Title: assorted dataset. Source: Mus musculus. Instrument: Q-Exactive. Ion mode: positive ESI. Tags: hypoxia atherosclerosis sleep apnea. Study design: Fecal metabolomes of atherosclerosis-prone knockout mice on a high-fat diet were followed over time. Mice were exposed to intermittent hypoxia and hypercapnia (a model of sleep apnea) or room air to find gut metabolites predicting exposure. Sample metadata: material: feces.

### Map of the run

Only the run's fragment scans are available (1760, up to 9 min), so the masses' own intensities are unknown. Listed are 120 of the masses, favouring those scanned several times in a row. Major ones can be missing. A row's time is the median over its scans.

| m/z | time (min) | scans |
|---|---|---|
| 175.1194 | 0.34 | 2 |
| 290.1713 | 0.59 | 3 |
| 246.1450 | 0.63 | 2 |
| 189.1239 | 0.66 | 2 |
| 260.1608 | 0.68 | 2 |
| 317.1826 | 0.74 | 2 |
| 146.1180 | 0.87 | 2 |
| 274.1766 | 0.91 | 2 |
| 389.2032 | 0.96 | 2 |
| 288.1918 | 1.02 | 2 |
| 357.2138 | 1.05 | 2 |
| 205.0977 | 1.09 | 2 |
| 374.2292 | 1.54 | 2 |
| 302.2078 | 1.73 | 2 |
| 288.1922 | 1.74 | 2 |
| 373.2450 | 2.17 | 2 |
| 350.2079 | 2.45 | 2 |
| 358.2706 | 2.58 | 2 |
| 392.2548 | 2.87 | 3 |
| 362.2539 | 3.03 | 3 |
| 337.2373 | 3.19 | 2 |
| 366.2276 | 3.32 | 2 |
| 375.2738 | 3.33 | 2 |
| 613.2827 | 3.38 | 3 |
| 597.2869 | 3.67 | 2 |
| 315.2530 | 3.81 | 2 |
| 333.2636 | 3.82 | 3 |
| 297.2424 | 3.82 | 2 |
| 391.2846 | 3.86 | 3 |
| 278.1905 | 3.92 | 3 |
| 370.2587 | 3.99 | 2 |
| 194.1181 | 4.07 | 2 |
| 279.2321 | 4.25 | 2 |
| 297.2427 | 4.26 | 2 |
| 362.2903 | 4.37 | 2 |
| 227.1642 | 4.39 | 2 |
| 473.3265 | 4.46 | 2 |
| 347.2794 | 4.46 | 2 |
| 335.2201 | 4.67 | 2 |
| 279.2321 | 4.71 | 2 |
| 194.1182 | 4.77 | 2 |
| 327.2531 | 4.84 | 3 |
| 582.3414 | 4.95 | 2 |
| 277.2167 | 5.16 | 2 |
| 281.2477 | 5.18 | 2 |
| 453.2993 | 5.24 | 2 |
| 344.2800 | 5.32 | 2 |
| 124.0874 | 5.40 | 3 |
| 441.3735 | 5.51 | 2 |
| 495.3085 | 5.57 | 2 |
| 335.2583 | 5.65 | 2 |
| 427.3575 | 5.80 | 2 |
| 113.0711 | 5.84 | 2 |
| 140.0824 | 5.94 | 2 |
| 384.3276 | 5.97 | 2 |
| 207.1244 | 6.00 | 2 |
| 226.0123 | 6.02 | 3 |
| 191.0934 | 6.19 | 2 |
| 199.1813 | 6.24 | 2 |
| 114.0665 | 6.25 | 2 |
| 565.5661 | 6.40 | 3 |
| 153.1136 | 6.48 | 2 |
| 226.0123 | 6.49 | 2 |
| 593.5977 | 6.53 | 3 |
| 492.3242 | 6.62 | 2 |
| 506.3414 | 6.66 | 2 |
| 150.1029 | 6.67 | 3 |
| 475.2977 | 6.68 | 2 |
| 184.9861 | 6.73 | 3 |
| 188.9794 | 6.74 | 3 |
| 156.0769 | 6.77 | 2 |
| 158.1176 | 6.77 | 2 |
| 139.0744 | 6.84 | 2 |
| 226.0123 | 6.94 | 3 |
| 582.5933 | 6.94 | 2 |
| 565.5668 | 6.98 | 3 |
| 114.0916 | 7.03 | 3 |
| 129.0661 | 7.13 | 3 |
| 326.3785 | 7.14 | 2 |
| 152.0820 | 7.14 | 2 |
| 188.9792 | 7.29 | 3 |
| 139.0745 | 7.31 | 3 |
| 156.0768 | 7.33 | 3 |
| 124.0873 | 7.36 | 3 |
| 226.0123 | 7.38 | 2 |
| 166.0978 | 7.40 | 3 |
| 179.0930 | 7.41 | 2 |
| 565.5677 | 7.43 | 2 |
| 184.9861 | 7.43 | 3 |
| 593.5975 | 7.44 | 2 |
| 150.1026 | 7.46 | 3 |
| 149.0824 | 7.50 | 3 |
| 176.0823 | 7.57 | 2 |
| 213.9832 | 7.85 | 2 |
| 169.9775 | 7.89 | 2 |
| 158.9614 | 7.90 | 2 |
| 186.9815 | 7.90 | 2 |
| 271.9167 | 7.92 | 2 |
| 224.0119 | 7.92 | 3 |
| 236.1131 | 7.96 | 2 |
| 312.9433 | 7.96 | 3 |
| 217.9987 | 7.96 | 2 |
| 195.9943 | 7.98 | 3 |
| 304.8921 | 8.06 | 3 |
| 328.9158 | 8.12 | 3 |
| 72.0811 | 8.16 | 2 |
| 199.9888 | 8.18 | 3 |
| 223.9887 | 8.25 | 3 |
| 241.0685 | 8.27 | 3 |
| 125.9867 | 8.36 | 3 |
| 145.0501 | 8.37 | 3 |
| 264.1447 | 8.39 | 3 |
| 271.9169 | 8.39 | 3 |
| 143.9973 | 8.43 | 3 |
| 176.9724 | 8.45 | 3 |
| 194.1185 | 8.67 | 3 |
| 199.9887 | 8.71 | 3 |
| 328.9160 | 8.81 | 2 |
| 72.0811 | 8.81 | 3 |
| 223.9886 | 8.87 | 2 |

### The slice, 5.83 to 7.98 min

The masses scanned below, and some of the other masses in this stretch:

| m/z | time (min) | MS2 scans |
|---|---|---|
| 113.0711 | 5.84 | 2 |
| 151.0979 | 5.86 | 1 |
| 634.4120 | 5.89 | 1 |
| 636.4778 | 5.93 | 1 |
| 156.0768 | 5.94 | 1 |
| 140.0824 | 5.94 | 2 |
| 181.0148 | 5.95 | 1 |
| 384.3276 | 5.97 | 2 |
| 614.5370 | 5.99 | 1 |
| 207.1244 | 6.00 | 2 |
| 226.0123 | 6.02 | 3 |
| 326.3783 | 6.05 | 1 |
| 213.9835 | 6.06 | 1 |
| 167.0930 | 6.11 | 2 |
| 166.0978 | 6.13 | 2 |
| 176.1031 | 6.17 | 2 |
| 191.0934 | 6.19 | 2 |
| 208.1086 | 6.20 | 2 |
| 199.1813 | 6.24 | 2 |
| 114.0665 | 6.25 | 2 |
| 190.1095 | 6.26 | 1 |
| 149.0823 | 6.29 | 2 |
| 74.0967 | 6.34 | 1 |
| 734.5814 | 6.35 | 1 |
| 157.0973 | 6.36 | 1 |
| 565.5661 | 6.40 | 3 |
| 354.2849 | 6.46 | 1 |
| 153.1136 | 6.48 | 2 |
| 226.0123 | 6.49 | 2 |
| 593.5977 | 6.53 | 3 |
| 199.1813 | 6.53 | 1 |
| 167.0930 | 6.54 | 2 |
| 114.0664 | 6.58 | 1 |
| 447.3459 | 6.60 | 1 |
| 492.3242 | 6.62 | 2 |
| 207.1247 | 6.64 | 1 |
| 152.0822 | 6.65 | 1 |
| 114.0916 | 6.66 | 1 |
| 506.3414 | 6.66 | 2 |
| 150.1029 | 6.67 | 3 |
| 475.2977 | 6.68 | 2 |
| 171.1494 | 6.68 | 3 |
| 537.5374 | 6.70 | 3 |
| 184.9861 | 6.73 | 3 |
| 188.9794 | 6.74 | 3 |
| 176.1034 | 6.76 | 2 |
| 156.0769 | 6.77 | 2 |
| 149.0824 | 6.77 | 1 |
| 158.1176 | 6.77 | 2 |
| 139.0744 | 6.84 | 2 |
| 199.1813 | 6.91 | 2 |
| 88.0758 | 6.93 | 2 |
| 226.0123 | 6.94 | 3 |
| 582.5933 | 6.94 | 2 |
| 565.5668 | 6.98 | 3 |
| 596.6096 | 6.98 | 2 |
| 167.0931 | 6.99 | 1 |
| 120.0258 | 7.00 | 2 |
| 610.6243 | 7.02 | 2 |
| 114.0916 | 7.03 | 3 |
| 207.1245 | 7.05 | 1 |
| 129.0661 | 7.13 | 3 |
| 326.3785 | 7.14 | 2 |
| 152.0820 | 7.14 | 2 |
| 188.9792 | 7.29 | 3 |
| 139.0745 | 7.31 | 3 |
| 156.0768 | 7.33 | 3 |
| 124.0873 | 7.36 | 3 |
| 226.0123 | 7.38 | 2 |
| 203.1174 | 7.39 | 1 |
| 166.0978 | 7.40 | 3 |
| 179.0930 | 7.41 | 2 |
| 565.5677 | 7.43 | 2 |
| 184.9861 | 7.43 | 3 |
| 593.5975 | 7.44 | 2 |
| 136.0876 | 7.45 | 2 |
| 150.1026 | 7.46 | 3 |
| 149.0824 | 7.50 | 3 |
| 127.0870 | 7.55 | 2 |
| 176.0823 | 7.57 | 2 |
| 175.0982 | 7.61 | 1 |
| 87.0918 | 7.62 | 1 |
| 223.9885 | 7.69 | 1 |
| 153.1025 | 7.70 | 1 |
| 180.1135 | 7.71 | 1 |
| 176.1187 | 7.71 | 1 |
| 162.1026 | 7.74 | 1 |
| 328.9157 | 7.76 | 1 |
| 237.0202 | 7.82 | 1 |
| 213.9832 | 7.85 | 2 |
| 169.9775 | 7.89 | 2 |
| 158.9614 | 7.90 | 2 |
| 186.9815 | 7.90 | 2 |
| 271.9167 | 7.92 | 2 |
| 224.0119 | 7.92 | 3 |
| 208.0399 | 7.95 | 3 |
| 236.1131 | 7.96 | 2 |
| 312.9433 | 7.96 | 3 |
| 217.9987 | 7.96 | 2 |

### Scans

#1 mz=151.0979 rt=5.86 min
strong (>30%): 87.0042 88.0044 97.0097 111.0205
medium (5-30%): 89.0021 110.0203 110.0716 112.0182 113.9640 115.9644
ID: Best ion formula, uncertain: C7H11N4+. This spectrum alone may not be enough to confirm it. Much of the strong signal is not assigned to this ion.

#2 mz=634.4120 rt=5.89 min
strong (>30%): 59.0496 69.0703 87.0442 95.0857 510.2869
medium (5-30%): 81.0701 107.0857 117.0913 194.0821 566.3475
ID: Low-mass fragments fit 117.0913 C6H13O2+, 107.0857 C8H11+, 95.0857 C7H11+, 87.0442 C4H7O2+, 81.0701 C6H9+, 69.0703 C5H9+, 59.0496 C3H7O+. Formula candidates: C39H56NO6+, score 0.17. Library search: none.

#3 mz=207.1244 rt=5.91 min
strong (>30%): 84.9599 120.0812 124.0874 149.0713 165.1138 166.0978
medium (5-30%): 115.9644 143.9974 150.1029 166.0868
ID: Best ion formula, uncertain: C10H15N4O+.
Peaks: 120.0812 C8H10N+ (loss of C2H5N3O) | 124.0874 C6H10N3+ (loss of C4H5NO) | 149.0713 C8H9N2O+ (loss of C2H6N2) | 150.1029 C8H12N3+ (loss of C2H3NO) | 165.1138 C8H13N4+ (loss of C2H2O) | 166.0978 C8H12N3O+ (loss of C2H3N)

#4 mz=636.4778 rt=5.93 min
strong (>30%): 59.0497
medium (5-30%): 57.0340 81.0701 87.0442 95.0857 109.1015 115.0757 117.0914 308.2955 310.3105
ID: Formula candidates: C44H62NO2+, score 0.63. Under C44H62NO2+: fragments: 310.3105 C20H40NO+, 308.2955 C20H38NO+, 117.0914 C6H13O2+, 115.0757 C6H11O2+, 109.1015 C8H13+, 95.0857 C7H11+, 87.0442 C4H7O2+, 81.0701 C6H9+, 59.0497 C3H7O+, 57.0340 C3H5O+. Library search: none.

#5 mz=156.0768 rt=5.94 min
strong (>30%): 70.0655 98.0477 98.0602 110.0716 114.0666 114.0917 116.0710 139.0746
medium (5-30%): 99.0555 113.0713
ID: Likely formula C6H9N3O2 ([M+H]+, ion C6H10N3O2+).
Peaks: 70.0655 C4H8N+ (loss of C2H2N2O2) | 98.0602 C5H8NO+ (loss of CH2N2O) | 99.0555 C4H7N2O+ (loss of C2H3NO) | 110.0716 C5H8N3+ (loss of CH2O2) | 113.0713 C5H9N2O+ (loss of HNCO) | 114.0666 C4H8N3O+ (loss of C2H2O) | 116.0710 C5H10NO2+ (loss of CN2) | 139.0746 C6H9N3O+•

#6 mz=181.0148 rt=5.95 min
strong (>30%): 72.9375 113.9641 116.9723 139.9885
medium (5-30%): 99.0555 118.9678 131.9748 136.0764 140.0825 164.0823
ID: Reads as inorganic or metal-containing ion.

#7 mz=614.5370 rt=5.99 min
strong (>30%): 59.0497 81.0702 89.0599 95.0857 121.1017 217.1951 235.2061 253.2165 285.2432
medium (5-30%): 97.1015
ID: Likely formula C36H68O6 ([M+NH4]+, ion C36H72NO6+).
Peaks: 59.0497 C3H7O+ | 81.0702 C6H9+ | 95.0857 C7H11+ | 97.1015 C7H13+ | 121.1017 C9H13+ | 217.1951 C16H25+ | 235.2061 C16H27O+ | 253.2165 C16H29O2+ | 285.2432 C17H33O3+

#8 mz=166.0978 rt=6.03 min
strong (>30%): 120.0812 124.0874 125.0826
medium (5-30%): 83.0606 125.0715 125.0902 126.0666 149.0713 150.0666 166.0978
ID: Composition C8H12N3O+; not identified further.
Peaks: 83.0606 C4H7N2+ (loss of C4H5NO) | 124.0874 C6H10N3+ (loss of C2H2O) | 125.0715 C6H9N2O+ (loss of C2H3N) | 126.0666 C5H8N3O+ (loss of C3H4) | 149.0713 C8H9N2O+ (loss of NH3) | 150.0666 C7H8N3O+ (loss of CH4) | 166.0978 C8H12N3O+ (precursor)

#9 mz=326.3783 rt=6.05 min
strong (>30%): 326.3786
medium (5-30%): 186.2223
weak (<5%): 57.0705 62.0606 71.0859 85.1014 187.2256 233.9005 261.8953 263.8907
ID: Composition C22H48N+; not identified further. Class: Organonitrogen compounds.
Peaks: 57.0705 C4H9+ | 71.0859 C5H11+ | 85.1014 C6H13+ | 186.2223 C12H28N+ | 326.3786 C22H48N+ (precursor)

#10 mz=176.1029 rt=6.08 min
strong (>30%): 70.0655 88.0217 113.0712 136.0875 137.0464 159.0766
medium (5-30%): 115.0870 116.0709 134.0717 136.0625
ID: Composition C6H14N3O3+; not identified further.

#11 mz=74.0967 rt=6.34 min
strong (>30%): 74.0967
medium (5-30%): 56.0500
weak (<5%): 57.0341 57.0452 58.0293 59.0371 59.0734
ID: Best ion formula, uncertain: C4H12N+. May be an in-source fragment.

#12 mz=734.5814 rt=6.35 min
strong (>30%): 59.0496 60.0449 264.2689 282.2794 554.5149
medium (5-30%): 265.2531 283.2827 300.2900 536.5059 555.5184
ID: Likely formula C40H79NO10 ([M+H]+, ion C40H80NO10+).
Peaks: 59.0496 C3H7O+ | 60.0449 C2H6NO+ | 264.2689 C18H34N+ | 265.2531 C18H33O+ | 282.2794 C18H36NO+ | 300.2900 C18H38NO2+ | 536.5059 C34H66NO3+ | 554.5149 C34H68NO4+

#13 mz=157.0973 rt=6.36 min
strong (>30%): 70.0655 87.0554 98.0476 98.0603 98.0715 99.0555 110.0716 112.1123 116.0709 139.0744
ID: Composition C7H13N2O2+; not identified further.
Peaks: 70.0655 C4H8N+ (loss of C3H5NO2) | 87.0554 C3H7N2O+ (loss of C4H6O) | 98.0603 C5H8NO+ (loss of C2H5NO) | 99.0555 C4H7N2O+ (loss of C3H6O) | 116.0709 C5H10NO2+ (loss of C2H3N)

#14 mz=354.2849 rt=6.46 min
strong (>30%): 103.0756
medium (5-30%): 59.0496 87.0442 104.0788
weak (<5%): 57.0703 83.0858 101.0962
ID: Likely formula C17H36O6 ([M+NH4]+, ion C17H40NO6+). Class: Organooxygen compounds.
Peaks: 59.0496 C3H7O+ | 87.0442 C4H7O2+ | 103.0756 C5H11O2+
Possible structures for C17H36O6 [M+NH4]+ (probability): CCCCOCCOCCOCOCCOCCOCCCC, p=42% | none of these, p=58%

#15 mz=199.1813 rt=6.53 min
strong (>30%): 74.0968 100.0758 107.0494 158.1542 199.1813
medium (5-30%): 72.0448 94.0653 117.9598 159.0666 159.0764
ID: Best ion formula, uncertain: C11H23N2O+. Class: Organic carbonic acids and derivatives.
Peaks: 72.0448 C3H6NO+ | 74.0968 C4H12N+ | 94.0653 C6H8N+ | 100.0758 C5H10NO+ (loss of C6H13N) | 107.0494 C7H7O+ | 158.1542 C9H20NO+ (loss of C2H3N) | 199.1813 C11H23N2O+ (precursor)

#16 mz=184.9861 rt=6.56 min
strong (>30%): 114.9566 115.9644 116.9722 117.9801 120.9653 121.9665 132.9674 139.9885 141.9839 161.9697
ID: Reads as inorganic or metal-containing ion.

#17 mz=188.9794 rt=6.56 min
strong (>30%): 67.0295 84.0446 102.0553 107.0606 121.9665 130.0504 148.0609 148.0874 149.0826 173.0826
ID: No formula scored well. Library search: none.

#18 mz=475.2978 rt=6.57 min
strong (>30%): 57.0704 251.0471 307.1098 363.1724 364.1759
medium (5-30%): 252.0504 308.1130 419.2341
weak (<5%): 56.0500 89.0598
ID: Likely formula C28H43O4P ([M+H]+, ion C28H44O4P+). Class: Organic phosphoric acids and derivatives.
Peaks: 57.0704 C4H9+ | 251.0471 C12H12O4P+ | 307.1098 C16H20O4P+ | 363.1724 C20H28O4P+

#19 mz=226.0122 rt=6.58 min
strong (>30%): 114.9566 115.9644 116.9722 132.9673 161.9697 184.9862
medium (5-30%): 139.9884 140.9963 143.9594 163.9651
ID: Reads as inorganic or metal-containing ion.

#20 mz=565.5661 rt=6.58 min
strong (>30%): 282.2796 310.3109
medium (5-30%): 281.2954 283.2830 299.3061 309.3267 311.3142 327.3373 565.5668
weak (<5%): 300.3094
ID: Likely N-[2-(hexadecanoylamino)ethyl]octadecanamide, CCCCCCCCCCCCCCCCCC(=O)NCCNC(=O)CCCCCCCCCCCCCCC or a close isomer (C36H72N2O2, [M+H]+). Class: Fatty Acyls.
Peaks: 281.2954 C18H37N2+ | 282.2796 C18H36NO+ | 299.3061 C18H39N2O+ | 309.3267 C20H41N2+ | 310.3109 C20H40NO+ | 327.3373 C20H43N2O+ | 565.5668 C36H73N2O2+ (precursor)

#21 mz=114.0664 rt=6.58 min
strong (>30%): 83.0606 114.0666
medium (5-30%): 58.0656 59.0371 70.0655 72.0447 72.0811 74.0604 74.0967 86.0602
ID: Composition C4H8N3O+; not identified further. May be an in-source fragment.

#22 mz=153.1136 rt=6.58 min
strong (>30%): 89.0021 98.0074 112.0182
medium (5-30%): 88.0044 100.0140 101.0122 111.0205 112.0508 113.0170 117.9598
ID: Best ion formula, uncertain: C7H13N4+. Much of the strong signal is not assigned to this ion.

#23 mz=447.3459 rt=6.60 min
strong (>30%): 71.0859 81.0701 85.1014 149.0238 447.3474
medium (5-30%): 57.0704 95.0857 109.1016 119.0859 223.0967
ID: Low-mass fragments fit 119.0859 C9H11+, 109.1016 C8H13+, 95.0857 C7H11+, 85.1014 C6H13+, 81.0701 C6H9+, 71.0859 C5H11+, 57.0704 C4H9+. Formula candidates: C28H47O4+, score 0.42. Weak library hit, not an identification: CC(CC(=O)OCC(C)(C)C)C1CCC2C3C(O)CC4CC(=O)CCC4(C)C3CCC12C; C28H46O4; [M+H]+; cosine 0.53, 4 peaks. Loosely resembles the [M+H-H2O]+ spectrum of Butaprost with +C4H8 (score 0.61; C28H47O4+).

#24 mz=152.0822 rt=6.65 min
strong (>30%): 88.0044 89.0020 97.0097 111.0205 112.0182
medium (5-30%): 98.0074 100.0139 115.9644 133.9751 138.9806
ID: Best ion formula, uncertain: C7H10N3O+. A better scan would help confirm this. Much of the strong signal is not assigned to this ion.

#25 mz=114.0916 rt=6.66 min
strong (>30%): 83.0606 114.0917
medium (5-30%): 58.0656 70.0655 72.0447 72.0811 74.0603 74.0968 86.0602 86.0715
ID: Likely formula C6H11NO ([M+H]+, ion C6H12NO+).
Peaks: 58.0656 C3H8N+ (loss of C3H4O) | 70.0655 C4H8N+ (loss of C2H4O) | 72.0447 C3H6NO+ (loss of C3H6) | 72.0811 C4H10N+ (loss of C2H2O) | 74.0603 C3H8NO+ (loss of C3H4) | 86.0602 C4H8NO+ (loss of C2H4) | 114.0917 C6H12NO+ (precursor)
Possible structures for C6H11NO [M+H]+ (probability): Caprolactam, OC1=NCCCCC1, p=48% | 3-iminohexan-2-one, CCCC(=N)C(C)=O, p=6% | none of these, p=46%

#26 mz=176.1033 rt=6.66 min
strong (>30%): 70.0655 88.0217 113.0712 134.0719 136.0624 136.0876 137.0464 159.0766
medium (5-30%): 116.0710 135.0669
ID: Composition C6H14N3O3+; not identified further.

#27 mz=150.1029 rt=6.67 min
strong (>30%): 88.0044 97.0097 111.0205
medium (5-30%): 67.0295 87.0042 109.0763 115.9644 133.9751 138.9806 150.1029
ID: Best ion formula, uncertain: C8H12N3+. This spectrum alone may not be enough to confirm it. Much of the strong signal is not assigned to this ion.

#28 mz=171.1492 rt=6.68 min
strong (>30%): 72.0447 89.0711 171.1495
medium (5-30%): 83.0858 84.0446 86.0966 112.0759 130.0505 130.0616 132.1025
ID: Likely formula C9H18N2O ([M+H]+, ion C9H19N2O+).
Peaks: 72.0447 C3H6NO+ (loss of C6H13N) | 83.0858 C6H11+ (loss of C3H8N2O) | 84.0446 C4H6NO+ (loss of C5H13N) | 86.0966 C5H12N+ (loss of C4H7NO) | 89.0711 C3H9N2O+ (loss of C6H10) | 112.0759 C6H10NO+ (loss of C3H9N) | 171.1495 C9H19N2O+ (precursor)
Possible structures for C9H18N2O [M+H]+ (probability): 3-Cyclohexyl-1,1-dimethylurea, CN(C)C(=O)NC1CCCCC1, p=45% | none of these, p=55%

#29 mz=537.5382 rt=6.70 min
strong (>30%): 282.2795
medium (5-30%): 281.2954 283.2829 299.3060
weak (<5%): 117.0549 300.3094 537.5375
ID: [M+H]+ of C34H68N2O2; a weak lead is N-[2-(hexadecanoylamino)ethyl]hexadecanamide, CCCCCCCCCCCCCCCC(=O)NCCNC(=O)CCCCCCCCCCCCCCC or something close to it. Class: Fatty Acyls.
Peaks: 281.2954 C18H37N2+ | 282.2795 C18H36NO+ | 299.3060 C18H39N2O+ | 537.5375 C34H69N2O2+ (precursor)

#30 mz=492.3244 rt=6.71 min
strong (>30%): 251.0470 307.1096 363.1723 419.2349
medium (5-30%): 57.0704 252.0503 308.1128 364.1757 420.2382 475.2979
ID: Comes out with scan 18, and together they fit one molecule, C28H43O4P, as [M+H]+ there and [M+NH4]+ here. Tentatively bis(2,4-ditert-butylphenyl) hydrogen phosphate, CC(C)(C)c1ccc(OP(=O)(O)Oc2ccc(C(C)(C)C)cc2C(C)(C)C)c(C(C)(C)C)c1 (C28H43O4P, [M+NH4]+). Class: Organic phosphoric acids and derivatives.
Peaks: 57.0704 C4H9+ | 251.0470 C12H12O4P+ | 307.1096 C16H20O4P+ | 363.1723 C20H28O4P+ | 419.2349 C24H36O4P+ (loss of C4H11N) | 475.2979 C28H44O4P+ (loss of NH3)
Possible structures for C28H43O4P [M+NH4]+ (probability): bis(2,4-ditert-butylphenyl) hydrogen phosphate, CC(C)(C)c1ccc(OP(=O)(O)Oc2ccc(C(C)(C)C)cc2C(C)(C)C)c(C(C)(C)C)c1, p=64% | bis(2,6-ditert-butylphenyl) hydrogen phosphate, CC(C)(C)c1cccc(C(C)(C)C)c1OP(=O)(O)Oc1c(C(C)(C)C)cccc1C(C)(C)C, p=4% | bis(3,5-ditert-butylphenyl) hydrogen phosphate, CC(C)(C)c1cc(OP(=O)(O)Oc2cc(C(C)(C)C)cc(C(C)(C)C)c2)cc(C(C)(C)C)c1, p=3% | none of these, p=29%

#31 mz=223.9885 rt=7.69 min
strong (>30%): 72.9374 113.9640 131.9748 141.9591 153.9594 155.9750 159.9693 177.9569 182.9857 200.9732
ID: Reads as inorganic or metal-containing ion.

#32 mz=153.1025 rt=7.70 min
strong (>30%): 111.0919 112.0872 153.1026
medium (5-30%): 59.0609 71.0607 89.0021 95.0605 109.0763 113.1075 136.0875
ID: Best ion formula, uncertain: C8H13N2O+.
Peaks: 59.0609 C2H7N2+ (loss of C6H6O) | 71.0607 C3H7N2+ (loss of C5H6O) | 95.0605 C5H7N2+ (loss of C3H6O) | 109.0763 C6H9N2+ (loss of C2H4O) | 111.0919 C6H11N2+ (loss of C2H2O) | 153.1026 C8H13N2O+ (precursor)

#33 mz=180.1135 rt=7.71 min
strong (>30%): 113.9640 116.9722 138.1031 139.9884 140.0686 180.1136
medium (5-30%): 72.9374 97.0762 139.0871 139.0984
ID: Composition C9H14N3O+; not identified further. A better scan would help confirm this.

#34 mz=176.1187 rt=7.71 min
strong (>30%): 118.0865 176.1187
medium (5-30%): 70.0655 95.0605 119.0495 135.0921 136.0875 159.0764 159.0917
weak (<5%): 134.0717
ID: Composition C10H14N3+; not identified further. A better scan would help confirm this.

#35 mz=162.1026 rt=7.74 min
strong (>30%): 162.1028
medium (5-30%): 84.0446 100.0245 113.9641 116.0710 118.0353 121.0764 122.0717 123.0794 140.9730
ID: Composition C9H12N3+; not identified further. A better scan would help confirm this.

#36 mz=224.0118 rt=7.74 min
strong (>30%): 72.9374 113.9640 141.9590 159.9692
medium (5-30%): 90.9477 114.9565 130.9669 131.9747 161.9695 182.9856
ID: Reads as inorganic or metal-containing ion.

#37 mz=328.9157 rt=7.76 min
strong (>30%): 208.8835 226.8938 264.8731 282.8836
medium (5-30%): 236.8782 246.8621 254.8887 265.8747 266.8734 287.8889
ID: Reads as inorganic or metal-containing ion.

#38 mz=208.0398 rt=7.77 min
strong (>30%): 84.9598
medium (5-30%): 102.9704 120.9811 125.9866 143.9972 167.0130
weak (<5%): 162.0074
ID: Probably not a sample metabolite as such: calcium adduct ion, CaC7H10N3O2+.

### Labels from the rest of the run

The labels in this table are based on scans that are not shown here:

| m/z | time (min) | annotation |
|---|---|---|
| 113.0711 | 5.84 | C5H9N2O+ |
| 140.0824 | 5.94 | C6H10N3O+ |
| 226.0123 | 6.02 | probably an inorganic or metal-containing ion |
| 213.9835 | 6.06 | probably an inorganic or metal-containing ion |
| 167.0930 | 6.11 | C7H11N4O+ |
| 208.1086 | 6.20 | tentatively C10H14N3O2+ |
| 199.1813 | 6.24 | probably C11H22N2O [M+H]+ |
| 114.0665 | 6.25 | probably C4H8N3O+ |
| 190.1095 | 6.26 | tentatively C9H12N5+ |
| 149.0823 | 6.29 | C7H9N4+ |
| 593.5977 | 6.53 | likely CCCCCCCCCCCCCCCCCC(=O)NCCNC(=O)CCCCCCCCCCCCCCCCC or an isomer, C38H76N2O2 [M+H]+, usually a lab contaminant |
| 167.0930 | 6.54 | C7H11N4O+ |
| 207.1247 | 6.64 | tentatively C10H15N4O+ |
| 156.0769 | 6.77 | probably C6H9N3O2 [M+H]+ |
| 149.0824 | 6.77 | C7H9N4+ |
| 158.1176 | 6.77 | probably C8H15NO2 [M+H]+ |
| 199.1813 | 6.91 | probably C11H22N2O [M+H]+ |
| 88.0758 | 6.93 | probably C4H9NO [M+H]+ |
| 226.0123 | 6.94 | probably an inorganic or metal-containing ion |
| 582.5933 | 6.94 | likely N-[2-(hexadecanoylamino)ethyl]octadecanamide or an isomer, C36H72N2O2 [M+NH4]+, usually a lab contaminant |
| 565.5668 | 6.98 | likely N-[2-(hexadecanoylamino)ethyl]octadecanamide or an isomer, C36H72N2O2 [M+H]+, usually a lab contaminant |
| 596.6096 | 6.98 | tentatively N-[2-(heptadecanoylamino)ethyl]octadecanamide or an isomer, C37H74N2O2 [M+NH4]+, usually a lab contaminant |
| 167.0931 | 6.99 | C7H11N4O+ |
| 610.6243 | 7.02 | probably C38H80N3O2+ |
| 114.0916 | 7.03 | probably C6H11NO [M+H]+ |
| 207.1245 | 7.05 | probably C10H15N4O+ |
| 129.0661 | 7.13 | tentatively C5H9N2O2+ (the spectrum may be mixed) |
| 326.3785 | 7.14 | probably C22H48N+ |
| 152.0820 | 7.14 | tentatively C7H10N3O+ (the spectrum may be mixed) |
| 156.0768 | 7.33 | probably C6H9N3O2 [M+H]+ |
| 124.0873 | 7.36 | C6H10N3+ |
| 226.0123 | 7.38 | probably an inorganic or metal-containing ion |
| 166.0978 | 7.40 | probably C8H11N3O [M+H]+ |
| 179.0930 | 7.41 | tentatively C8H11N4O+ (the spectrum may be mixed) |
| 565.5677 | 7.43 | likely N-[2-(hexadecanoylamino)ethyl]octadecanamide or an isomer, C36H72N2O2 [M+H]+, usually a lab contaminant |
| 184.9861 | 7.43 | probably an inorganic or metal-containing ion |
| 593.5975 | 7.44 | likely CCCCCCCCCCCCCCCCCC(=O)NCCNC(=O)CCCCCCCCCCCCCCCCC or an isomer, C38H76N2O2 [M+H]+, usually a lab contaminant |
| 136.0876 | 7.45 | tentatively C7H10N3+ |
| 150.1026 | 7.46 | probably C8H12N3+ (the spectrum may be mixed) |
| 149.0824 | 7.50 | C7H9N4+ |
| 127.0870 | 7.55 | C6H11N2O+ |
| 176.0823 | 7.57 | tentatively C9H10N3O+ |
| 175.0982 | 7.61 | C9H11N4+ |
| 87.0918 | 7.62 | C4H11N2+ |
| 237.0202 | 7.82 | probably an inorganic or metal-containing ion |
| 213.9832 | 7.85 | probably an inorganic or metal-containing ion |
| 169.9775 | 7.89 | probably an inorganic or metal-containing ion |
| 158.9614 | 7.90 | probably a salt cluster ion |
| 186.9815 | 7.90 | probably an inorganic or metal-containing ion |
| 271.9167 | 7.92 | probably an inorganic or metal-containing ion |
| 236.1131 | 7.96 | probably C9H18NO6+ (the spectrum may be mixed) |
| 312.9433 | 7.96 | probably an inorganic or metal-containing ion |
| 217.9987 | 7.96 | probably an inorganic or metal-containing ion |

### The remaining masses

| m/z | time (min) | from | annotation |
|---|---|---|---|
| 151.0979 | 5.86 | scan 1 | tentatively C7H11N4+ (the spectrum may be mixed) |
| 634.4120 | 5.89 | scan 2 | not assigned |
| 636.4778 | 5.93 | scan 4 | not assigned |
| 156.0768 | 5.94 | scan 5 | probably C6H9N3O2 [M+H]+ |
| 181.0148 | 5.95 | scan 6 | probably an inorganic or metal-containing ion |
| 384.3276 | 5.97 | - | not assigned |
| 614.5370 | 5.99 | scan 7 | probably C36H68O6 [M+NH4]+ |
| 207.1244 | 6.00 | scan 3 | tentatively C10H15N4O+ |
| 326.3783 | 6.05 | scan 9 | C22H48N+ |
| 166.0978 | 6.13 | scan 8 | C8H12N3O+ |
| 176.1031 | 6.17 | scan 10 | probably C6H14N3O3+ |
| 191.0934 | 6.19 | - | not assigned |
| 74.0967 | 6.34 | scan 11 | tentatively C4H12N+ |
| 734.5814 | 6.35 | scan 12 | probably C40H79NO10 [M+H]+ |
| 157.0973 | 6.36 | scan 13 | C7H13N2O2+ |
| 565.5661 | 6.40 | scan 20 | likely N-[2-(hexadecanoylamino)ethyl]octadecanamide or an isomer, C36H72N2O2 [M+H]+, usually a lab contaminant |
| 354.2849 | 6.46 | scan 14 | probably C17H36O6 [M+NH4]+ |
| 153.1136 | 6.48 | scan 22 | tentatively C7H13N4+ (the spectrum may be mixed) |
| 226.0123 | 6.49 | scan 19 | probably an inorganic or metal-containing ion |
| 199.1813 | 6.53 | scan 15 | tentatively C11H23N2O+ |
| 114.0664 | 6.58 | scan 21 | probably C4H8N3O+ |
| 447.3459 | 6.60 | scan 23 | not assigned |
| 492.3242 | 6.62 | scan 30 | tentatively bis(2,4-ditert-butylphenyl) hydrogen phosphate, C28H43O4P [M+NH4]+, usually a lab contaminant |
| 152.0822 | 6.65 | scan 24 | tentatively C7H10N3O+ (the spectrum may be mixed) |
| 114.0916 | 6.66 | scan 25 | probably C6H11NO [M+H]+ |
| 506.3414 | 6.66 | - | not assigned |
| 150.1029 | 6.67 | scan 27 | tentatively C8H12N3+ (the spectrum may be mixed) |
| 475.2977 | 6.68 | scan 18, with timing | probably [M+H]+ of the molecule that gives 492.3242 (C28H43O4P), usually a lab contaminant |
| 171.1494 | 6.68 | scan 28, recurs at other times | probably C9H18N2O [M+H]+ (perhaps background, or a peak's tail) |
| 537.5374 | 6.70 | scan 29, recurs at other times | tentatively N-[2-(hexadecanoylamino)ethyl]hexadecanamide or an isomer, C34H68N2O2 [M+H]+, usually a lab contaminant (perhaps background, or a peak's tail) |
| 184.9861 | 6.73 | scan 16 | probably an inorganic or metal-containing ion |
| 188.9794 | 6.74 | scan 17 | not assigned |
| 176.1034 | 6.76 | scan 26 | probably C6H14N3O3+ |
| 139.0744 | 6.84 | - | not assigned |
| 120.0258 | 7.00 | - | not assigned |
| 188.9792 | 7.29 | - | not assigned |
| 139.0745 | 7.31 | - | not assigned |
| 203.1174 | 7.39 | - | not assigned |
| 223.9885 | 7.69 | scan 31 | probably an inorganic or metal-containing ion |
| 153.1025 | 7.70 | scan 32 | tentatively C8H13N2O+ |
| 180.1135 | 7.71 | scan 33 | probably C9H14N3O+ |
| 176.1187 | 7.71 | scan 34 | probably C10H14N3+ |
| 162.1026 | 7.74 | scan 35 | probably C9H12N3+ |
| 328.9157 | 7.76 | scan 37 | probably an inorganic or metal-containing ion |
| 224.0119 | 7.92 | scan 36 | probably an inorganic or metal-containing ion |
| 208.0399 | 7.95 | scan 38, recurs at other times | probably a calcium adduct ion (perhaps background, or a peak's tail) |

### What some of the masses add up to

- At 6.62 min, 2 masses probably come from one molecule, tentatively bis(2,4-ditert-butylphenyl) hydrogen phosphate (C28H43O4P), usually a lab contaminant: 492.3242 [M+NH4]+ and 475.2977 [M+H]+.